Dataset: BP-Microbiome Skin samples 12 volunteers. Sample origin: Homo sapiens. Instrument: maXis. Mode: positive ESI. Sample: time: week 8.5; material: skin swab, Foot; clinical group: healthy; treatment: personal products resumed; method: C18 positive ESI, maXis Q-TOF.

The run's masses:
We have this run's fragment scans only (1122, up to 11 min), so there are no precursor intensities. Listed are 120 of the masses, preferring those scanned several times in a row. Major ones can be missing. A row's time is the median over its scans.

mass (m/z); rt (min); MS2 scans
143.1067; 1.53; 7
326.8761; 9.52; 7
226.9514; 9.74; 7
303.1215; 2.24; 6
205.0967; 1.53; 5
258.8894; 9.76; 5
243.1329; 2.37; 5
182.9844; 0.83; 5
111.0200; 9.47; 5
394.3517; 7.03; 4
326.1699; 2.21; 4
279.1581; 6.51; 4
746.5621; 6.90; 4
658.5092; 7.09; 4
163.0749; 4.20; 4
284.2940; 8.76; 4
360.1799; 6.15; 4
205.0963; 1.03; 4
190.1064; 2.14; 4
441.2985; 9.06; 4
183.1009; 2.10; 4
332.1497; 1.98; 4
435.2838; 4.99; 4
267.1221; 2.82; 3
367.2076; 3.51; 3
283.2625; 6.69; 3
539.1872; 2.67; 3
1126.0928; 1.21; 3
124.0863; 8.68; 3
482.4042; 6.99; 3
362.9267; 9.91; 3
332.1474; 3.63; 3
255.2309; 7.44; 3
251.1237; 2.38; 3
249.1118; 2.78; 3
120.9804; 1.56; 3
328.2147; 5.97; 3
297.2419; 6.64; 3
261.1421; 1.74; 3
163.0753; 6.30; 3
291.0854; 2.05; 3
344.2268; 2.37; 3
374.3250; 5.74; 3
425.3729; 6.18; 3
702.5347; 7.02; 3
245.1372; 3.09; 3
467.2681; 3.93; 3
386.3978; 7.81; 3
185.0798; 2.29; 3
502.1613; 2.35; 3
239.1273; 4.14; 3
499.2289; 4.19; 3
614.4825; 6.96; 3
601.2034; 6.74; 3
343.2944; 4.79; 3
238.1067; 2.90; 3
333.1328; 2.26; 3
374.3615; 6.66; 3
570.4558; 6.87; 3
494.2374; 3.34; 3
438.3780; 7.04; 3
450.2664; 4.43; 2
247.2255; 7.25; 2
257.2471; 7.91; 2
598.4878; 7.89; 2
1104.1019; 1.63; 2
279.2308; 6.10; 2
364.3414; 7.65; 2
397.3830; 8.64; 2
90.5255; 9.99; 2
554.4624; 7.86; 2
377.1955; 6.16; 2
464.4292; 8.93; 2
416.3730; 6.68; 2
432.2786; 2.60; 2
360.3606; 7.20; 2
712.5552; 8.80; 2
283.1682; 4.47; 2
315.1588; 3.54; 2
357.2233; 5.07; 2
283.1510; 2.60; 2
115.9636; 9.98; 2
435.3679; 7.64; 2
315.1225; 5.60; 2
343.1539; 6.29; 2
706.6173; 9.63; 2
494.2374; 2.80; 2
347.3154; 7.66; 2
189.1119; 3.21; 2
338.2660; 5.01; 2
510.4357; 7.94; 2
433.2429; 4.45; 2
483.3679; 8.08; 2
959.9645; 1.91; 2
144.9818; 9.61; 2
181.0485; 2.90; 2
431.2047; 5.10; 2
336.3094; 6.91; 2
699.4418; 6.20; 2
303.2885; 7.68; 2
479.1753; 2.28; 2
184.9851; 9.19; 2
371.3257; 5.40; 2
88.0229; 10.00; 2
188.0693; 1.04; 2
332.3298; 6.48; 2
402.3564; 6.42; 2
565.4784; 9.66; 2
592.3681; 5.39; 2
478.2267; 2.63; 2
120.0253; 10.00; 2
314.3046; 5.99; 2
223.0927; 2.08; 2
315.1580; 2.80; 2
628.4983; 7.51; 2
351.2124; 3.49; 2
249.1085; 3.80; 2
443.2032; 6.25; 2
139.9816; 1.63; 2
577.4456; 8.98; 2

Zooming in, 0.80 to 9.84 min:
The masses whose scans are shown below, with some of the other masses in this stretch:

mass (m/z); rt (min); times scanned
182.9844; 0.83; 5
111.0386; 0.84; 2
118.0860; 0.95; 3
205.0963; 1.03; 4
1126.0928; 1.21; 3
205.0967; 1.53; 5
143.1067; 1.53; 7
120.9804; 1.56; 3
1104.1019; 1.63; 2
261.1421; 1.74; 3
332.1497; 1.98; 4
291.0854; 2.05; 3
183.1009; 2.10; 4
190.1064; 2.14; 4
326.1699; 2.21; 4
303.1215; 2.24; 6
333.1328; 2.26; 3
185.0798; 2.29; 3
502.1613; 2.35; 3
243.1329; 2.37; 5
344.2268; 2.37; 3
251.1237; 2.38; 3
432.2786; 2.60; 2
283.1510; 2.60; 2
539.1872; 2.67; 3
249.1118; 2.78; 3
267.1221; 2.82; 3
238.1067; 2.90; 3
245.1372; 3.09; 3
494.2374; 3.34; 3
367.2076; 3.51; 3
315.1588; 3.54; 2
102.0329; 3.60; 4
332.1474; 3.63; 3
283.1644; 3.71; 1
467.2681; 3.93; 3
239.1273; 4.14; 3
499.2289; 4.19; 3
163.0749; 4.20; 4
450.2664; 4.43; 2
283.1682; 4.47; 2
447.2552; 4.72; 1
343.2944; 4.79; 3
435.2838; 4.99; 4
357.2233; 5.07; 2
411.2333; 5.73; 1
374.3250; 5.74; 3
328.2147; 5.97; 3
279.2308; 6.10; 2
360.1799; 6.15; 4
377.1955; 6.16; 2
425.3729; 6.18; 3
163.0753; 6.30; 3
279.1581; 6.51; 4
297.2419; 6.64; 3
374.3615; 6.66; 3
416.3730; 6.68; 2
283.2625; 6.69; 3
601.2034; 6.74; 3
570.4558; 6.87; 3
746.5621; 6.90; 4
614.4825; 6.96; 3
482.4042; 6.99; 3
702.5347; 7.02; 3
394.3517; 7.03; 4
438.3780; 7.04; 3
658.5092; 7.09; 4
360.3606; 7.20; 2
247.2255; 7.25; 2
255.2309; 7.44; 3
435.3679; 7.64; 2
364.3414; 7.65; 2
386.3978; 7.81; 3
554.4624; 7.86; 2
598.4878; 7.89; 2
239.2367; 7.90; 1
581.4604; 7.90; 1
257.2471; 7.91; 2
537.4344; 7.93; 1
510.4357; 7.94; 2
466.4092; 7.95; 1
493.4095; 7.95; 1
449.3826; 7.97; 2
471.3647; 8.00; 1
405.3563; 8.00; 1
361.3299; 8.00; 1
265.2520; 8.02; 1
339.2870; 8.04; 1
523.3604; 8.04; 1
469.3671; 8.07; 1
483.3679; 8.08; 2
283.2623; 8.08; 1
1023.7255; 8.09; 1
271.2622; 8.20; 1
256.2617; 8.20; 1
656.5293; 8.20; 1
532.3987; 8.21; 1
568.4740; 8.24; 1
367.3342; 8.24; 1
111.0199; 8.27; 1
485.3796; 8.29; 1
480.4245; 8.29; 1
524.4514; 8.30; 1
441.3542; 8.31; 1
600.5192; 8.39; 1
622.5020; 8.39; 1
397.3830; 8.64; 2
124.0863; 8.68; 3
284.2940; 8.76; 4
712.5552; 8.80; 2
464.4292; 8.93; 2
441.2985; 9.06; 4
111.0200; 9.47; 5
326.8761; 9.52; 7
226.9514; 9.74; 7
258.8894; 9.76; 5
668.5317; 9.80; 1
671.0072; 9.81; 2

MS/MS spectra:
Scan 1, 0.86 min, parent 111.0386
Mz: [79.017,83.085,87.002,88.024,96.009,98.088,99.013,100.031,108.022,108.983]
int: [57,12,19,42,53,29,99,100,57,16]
No annotation.

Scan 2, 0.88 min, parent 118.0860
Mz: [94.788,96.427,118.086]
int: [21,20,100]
The ion is C5H12NO2+. This scan alone may not settle the call.

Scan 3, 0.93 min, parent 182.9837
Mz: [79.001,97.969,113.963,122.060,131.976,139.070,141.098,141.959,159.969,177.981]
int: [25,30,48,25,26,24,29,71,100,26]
Likely inorganic or metal-containing ion. This scan alone may not settle the call. Estimated probability 0.65.

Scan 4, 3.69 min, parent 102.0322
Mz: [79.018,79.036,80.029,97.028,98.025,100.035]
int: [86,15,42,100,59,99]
No confident match or formula.

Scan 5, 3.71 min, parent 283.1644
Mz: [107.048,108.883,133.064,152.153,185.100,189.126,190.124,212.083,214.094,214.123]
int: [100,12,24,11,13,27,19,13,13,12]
Tentative formulas, best first: C14H23N2O4+, score 0.22.

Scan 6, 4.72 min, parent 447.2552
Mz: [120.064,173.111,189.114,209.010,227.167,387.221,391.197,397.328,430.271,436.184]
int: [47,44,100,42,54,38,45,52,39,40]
No confident match or formula.

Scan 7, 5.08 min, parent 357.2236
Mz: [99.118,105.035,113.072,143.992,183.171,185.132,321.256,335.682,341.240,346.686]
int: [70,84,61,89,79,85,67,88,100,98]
Low-mass fragments fit 113.072 C5H9N2O+, 99.118 C7H15+.

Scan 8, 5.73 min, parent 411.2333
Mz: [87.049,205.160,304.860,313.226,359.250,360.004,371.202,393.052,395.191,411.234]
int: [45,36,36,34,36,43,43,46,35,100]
Tentative composition C20H36NaO7+. This ion alone may not settle the call. Some main peaks are unassigned, so the spectrum may be mixed.

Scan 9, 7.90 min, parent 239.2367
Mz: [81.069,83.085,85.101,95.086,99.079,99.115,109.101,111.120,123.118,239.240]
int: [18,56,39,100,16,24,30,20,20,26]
Likely formula C16H32O2 ([M+H-H2O]+, ion C16H31O+). Estimated probability 0.85. Likely class: Fatty Acyls. This scan alone may not settle the call.
Fragment ions: m/z 123.118 C9H15+ | m/z 109.101 C8H13+ | m/z 95.086 C7H11+ | m/z 85.101 C6H13+ | m/z 83.085 C6H11+ | m/z 81.069 C6H9+
Chance of each structure for C16H32O2 [M+H-H2O]+: 0.42 Palmitic acid, CCCCCCCCCCCCCCCC(=O)O | 0.03 2,3-dimethyltetradecanoic acid, CCCCCCCCCCCC(C)C(C)C(=O)O | 0.55 none of these

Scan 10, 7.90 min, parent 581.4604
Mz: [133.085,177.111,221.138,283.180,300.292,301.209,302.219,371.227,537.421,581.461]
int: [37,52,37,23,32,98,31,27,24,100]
Tentative composition C31H65O9+. This scan alone may not settle the call. Some main peaks are unassigned, so the spectrum may be mixed.

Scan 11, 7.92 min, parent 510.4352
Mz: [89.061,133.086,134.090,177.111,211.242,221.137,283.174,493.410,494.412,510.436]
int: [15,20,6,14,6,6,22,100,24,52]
Tentatively CCCCCCCCCCCCCCCOCCOCCOCCOCCOCCOCCO or a related isomer (C27H56O7, [M+NH4]+). Estimated probability 0.61. Likely class: Organooxygen compounds.
Fragment ions: m/z 510.436 precursor | m/z 493.410 C27H57O7+ | m/z 283.174 C12H27O7+ | m/z 211.242 C15H31+

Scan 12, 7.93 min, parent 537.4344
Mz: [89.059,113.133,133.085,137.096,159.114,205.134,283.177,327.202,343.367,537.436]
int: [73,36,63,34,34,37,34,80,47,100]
The ion is C29H61O8+. This scan alone may not settle the call. Some main peaks are unassigned, so the spectrum may be mixed.

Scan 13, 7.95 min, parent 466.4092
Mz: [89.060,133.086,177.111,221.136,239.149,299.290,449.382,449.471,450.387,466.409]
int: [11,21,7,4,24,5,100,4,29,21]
Tentatively CCCCCCCCCCCCCCCOCCOCCOCCOCCOCCO or a related isomer (C25H52O6, [M+NH4]+). Estimated probability 0.55.
Fragment ions: m/z 466.409 precursor | m/z 449.382 C25H53O6+ | m/z 239.149 C10H23O6+

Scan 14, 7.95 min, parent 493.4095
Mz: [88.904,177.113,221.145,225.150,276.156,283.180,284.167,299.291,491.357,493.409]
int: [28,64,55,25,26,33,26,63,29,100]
Elutes with scan 11, and the two masses fit one molecule, C27H56O7, as [M+NH4]+ there and [M+H]+ here. The ion is then C27H57O7+.

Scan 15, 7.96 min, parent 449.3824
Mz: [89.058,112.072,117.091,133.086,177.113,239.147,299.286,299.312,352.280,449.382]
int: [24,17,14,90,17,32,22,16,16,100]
Comes out with scan 13, and the two masses fit one molecule, C25H52O6, as [M+NH4]+ there and [M+H]+ here. So this ion is probably C25H53O6+.

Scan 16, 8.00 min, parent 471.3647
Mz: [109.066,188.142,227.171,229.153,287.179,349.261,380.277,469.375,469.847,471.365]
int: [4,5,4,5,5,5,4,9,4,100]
Elutes with scan 13, and together they fit one molecule, C25H52O6, as [M+NH4]+ there and [M+Na]+ here. So this ion is probably C25H52NaO6+.

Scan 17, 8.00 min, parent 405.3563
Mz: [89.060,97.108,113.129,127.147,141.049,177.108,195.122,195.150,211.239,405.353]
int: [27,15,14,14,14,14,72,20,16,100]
Tentative composition C23H49O5+. This scan alone may not settle the call.

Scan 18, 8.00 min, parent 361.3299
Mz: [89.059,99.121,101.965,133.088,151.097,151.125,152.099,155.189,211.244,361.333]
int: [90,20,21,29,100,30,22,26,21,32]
Likely formula C21H44O4 ([M+H]+, ion C21H45O4+). Some main peaks are unassigned, so the spectrum may be mixed.

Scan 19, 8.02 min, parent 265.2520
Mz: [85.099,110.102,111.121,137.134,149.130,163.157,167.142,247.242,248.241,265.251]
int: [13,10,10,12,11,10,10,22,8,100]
Likely formula C18H32O ([M+H]+, ion C18H33O+).

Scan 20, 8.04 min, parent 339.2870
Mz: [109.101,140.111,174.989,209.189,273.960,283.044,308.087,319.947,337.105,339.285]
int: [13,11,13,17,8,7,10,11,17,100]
Tentative composition C19H40NaO3+. This ion alone may not settle the call.

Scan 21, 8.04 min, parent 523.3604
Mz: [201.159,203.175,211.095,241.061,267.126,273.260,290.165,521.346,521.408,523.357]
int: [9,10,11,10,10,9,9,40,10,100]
Tentative composition C28H52NaO7+. This ion alone may not settle the call.

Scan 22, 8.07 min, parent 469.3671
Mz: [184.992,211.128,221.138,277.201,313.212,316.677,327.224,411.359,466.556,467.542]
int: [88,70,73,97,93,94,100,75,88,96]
No annotation.

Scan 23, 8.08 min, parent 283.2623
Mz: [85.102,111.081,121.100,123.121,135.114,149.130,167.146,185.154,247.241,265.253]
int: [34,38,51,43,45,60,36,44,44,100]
The ion is C18H35O2+.

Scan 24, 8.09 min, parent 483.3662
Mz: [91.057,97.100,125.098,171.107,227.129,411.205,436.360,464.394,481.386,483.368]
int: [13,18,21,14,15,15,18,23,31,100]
Tentative composition C28H51O6+. May be an in-source fragment. Some main peaks are unassigned, so the spectrum may be mixed.

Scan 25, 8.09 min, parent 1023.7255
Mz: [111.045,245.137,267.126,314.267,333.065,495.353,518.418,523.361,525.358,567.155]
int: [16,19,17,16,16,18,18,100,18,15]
Tentative composition C56H104NaO14+. This ion alone may not settle the call. Some main peaks are unassigned, so the spectrum may be mixed.

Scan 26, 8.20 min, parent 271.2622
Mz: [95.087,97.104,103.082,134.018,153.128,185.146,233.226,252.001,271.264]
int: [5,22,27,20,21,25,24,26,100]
Tentative composition C17H35O2+. This scan alone may not settle the call.

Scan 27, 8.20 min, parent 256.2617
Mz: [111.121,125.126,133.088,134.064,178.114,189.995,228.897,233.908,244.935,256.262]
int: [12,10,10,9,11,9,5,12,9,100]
Tentative composition C16H34NO+. This scan alone may not settle the call.

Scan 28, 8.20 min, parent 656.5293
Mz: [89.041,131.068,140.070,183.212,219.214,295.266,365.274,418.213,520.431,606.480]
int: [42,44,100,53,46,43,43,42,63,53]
Tentative composition C34H74NO10+. This scan alone may not settle the call. Some main peaks are unassigned, so the spectrum may be mixed.

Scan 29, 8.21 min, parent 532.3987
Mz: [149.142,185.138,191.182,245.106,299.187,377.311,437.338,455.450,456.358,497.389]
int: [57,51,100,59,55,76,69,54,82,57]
Tentative composition C32H54NO5+.

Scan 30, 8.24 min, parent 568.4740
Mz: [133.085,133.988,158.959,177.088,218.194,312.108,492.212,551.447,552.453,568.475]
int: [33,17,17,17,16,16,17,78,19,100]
The ion is C30H66NO8+. This scan alone may not settle the call. Some main peaks are unassigned, so the spectrum may be mixed.

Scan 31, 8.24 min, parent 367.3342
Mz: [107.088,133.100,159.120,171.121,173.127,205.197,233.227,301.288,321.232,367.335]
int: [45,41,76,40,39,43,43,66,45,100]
Tentative composition C27H43+. This scan alone may not settle the call. Some main peaks are unassigned, so the spectrum may be mixed.

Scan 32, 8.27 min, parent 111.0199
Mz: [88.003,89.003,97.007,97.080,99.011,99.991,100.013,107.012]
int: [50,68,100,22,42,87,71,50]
Tentative composition C2H8O3P+. This scan alone may not settle the call. Some main peaks are unassigned, so the spectrum may be mixed.

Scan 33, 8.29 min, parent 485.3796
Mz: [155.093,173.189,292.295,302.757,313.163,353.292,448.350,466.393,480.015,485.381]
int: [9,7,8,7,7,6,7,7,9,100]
The ion is C26H54NaO6+. This ion alone may not settle the call.

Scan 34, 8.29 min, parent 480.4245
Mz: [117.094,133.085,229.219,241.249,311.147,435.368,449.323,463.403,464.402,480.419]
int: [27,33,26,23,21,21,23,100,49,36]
The ion is C26H58NO6+. This scan alone may not settle the call. Some main peaks are unassigned, so the spectrum may be mixed.

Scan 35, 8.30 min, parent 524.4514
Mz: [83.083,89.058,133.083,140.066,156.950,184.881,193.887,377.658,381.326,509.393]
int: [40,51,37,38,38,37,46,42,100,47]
Tentative composition C28H62NO7+. This scan alone may not settle the call. Some main peaks are unassigned, so the spectrum may be mixed.

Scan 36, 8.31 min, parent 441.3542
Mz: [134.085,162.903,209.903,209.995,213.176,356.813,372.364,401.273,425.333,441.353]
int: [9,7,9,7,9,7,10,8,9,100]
Tentative composition C24H50NaO5+. This ion alone may not settle the call.

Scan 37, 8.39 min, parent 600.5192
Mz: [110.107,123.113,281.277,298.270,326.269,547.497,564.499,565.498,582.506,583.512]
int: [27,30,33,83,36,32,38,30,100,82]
Tentative composition C35H70NO6+. Some main peaks are unassigned, so the spectrum may be mixed.

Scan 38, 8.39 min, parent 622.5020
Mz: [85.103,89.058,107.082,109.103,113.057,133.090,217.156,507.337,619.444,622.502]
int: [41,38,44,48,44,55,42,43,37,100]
Tentative composition C35H69NNaO6+. This ion alone may not settle the call.

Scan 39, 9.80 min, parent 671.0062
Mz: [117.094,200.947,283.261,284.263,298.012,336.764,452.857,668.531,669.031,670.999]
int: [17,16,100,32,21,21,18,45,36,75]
No annotation.

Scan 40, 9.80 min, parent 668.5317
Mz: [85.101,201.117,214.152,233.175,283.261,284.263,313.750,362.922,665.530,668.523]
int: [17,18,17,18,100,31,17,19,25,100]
Low-mass fragments fit 85.101 C6H13+.

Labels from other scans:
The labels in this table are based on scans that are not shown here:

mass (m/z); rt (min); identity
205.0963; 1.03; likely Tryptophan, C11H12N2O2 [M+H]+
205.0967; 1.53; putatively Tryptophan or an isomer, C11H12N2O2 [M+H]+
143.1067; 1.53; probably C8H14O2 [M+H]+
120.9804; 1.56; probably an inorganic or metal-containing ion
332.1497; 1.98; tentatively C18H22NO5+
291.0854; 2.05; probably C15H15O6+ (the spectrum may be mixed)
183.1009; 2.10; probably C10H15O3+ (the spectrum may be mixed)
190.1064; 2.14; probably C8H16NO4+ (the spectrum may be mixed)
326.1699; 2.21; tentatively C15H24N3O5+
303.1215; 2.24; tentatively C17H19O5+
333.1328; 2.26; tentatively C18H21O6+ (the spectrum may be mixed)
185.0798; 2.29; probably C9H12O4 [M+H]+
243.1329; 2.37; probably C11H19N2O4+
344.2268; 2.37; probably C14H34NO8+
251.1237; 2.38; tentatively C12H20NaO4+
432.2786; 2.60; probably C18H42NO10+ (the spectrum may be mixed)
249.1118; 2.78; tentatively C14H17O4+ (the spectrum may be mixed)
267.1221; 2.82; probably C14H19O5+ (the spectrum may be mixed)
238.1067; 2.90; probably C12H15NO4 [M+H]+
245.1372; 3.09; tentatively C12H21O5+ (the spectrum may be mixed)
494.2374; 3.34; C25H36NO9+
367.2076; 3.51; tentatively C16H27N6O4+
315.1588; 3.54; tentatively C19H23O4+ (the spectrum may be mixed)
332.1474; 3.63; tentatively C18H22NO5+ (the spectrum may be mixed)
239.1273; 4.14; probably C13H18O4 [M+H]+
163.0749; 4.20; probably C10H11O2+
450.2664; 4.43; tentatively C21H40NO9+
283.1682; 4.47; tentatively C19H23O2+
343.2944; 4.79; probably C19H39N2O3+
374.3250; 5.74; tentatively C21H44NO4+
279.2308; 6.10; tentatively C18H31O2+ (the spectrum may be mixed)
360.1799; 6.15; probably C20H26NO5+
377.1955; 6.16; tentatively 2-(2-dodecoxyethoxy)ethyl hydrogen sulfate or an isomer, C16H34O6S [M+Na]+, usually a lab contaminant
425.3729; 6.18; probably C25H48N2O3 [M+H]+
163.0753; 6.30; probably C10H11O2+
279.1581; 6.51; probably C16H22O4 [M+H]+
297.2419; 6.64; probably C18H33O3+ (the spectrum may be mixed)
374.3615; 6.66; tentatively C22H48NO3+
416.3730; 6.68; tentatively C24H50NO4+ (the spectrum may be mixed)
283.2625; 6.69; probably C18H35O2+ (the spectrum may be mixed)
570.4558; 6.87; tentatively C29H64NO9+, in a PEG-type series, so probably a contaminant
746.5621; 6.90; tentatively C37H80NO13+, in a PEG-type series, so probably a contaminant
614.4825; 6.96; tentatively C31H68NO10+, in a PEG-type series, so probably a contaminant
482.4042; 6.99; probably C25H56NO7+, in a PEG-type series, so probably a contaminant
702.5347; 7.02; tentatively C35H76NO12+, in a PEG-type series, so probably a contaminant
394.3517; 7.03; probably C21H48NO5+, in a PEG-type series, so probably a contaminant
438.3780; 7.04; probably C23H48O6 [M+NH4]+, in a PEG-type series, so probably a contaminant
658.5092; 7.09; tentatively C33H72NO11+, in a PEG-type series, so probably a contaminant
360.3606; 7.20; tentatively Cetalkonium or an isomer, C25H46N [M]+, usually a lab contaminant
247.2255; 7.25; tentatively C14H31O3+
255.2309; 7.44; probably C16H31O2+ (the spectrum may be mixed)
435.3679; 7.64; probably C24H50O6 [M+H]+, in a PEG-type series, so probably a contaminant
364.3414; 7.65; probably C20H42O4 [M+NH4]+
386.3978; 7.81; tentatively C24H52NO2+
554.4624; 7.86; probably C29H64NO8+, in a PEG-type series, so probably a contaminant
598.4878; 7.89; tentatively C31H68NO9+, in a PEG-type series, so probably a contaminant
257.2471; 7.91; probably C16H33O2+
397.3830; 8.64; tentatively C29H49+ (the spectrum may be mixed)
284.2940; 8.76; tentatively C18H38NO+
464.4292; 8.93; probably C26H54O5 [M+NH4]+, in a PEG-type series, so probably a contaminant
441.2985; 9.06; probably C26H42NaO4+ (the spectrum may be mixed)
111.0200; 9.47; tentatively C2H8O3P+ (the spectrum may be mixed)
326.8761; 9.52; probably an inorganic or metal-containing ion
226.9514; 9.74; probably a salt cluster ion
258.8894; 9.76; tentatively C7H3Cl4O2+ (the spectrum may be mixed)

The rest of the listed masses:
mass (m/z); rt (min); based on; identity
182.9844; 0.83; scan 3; probably an inorganic or metal-containing ion
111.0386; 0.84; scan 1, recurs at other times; no label (perhaps background, or a peak's tail)
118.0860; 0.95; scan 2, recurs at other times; probably C5H12NO2+ (perhaps background, or a peak's tail)
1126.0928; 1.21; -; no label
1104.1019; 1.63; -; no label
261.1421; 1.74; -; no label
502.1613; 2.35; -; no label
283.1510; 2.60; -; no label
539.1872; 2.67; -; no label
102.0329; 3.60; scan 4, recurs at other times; no label (perhaps background, or a peak's tail)
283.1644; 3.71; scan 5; no label
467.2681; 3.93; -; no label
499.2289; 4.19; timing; probably [2M+Na]+ of the molecule that gives 239.1273 (C13H18O4)
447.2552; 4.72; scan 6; no label
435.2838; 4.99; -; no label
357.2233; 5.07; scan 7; no label
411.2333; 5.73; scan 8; tentatively C20H36NaO7+ (the spectrum may be mixed)
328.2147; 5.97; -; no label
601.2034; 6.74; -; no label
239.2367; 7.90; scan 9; probably C16H32O2 [M+H-H2O]+
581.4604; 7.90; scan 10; tentatively C31H65O9+ (the spectrum may be mixed), in a PEG-type series, so probably a contaminant
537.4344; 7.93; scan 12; probably C29H61O8+ (the spectrum may be mixed), in a PEG-type series, so probably a contaminant
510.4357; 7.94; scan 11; tentatively CCCCCCCCCCCCCCCOCCOCCOCCOCCOCCOCCO or an isomer, C27H56O7 [M+NH4]+, usually a lab contaminant
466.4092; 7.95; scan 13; tentatively CCCCCCCCCCCCCCCOCCOCCOCCOCCOCCO or an isomer, C25H52O6 [M+NH4]+, usually a lab contaminant
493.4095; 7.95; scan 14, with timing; probably [M+H]+ of the molecule that gives 510.4357 (tentatively CCCCCCCCCCCCCCCOCCOCCOCCOCCOCCOCCO or an isomer), usually a lab contaminant
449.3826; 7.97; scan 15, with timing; probably [M+H]+ of the molecule that gives 466.4092 (tentatively CCCCCCCCCCCCCCCOCCOCCOCCOCCOCCO or an isomer), usually a lab contaminant
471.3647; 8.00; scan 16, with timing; probably [M+Na]+ of the molecule that gives 466.4092 (tentatively CCCCCCCCCCCCCCCOCCOCCOCCOCCOCCO or an isomer), usually a lab contaminant
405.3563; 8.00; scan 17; tentatively C23H49O5+, in a PEG-type series, so probably a contaminant
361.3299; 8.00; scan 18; probably C21H44O4 [M+H]+ (the spectrum may be mixed), in a PEG-type series, so probably a contaminant
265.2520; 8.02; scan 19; probably C18H32O [M+H]+
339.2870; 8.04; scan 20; tentatively C19H40NaO3+
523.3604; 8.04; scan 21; tentatively C28H52NaO7+
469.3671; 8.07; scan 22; no label
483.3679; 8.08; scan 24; tentatively C28H51O6+ (the spectrum may be mixed)
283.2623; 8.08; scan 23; probably C18H35O2+
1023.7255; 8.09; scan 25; tentatively C56H104NaO14+ (the spectrum may be mixed)
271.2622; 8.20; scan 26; tentatively C17H35O2+
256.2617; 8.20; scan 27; tentatively C16H34NO+
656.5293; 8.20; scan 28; tentatively C34H74NO10+ (the spectrum may be mixed), in a PEG-type series, so probably a contaminant
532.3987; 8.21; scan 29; tentatively C32H54NO5+
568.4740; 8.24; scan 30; probably C30H66NO8+ (the spectrum may be mixed), in a PEG-type series, so probably a contaminant
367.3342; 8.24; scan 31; tentatively C27H43+ (the spectrum may be mixed)
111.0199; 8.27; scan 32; tentatively C2H8O3P+ (the spectrum may be mixed)
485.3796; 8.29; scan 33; probably C26H54NaO6+
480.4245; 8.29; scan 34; probably C26H58NO6+ (the spectrum may be mixed), in a PEG-type series, so probably a contaminant
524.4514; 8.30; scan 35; tentatively C28H62NO7+ (the spectrum may be mixed), in a PEG-type series, so probably a contaminant
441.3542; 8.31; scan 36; tentatively C24H50NaO5+
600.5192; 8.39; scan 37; tentatively C35H70NO6+ (the spectrum may be mixed)
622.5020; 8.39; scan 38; tentatively C35H69NNaO6+
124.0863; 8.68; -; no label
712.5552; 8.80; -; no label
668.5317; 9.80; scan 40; no label
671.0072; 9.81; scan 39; no label

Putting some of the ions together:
- At 4.14 min, 2 masses probably come from one molecule, C13H18O4: 239.1273 [M+H]+ and 499.2289 [2M+Na]+.
- At 7.94 min, 2 masses probably come from one molecule, tentatively CCCCCCCCCCCCCCCOCCOCCOCCOCCOCCOCCO or an isomer (C27H56O7), usually a lab contaminant: 510.4357 [M+NH4]+ and 493.4095 [M+H]+.
- At 7.95 min, 3 masses probably come from one molecule, tentatively CCCCCCCCCCCCCCCOCCOCCOCCOCCOCCO or an isomer (C25H52O6), usually a lab contaminant: 466.4092 [M+NH4]+, 449.3826 [M+H]+ and 471.3647 [M+Na]+.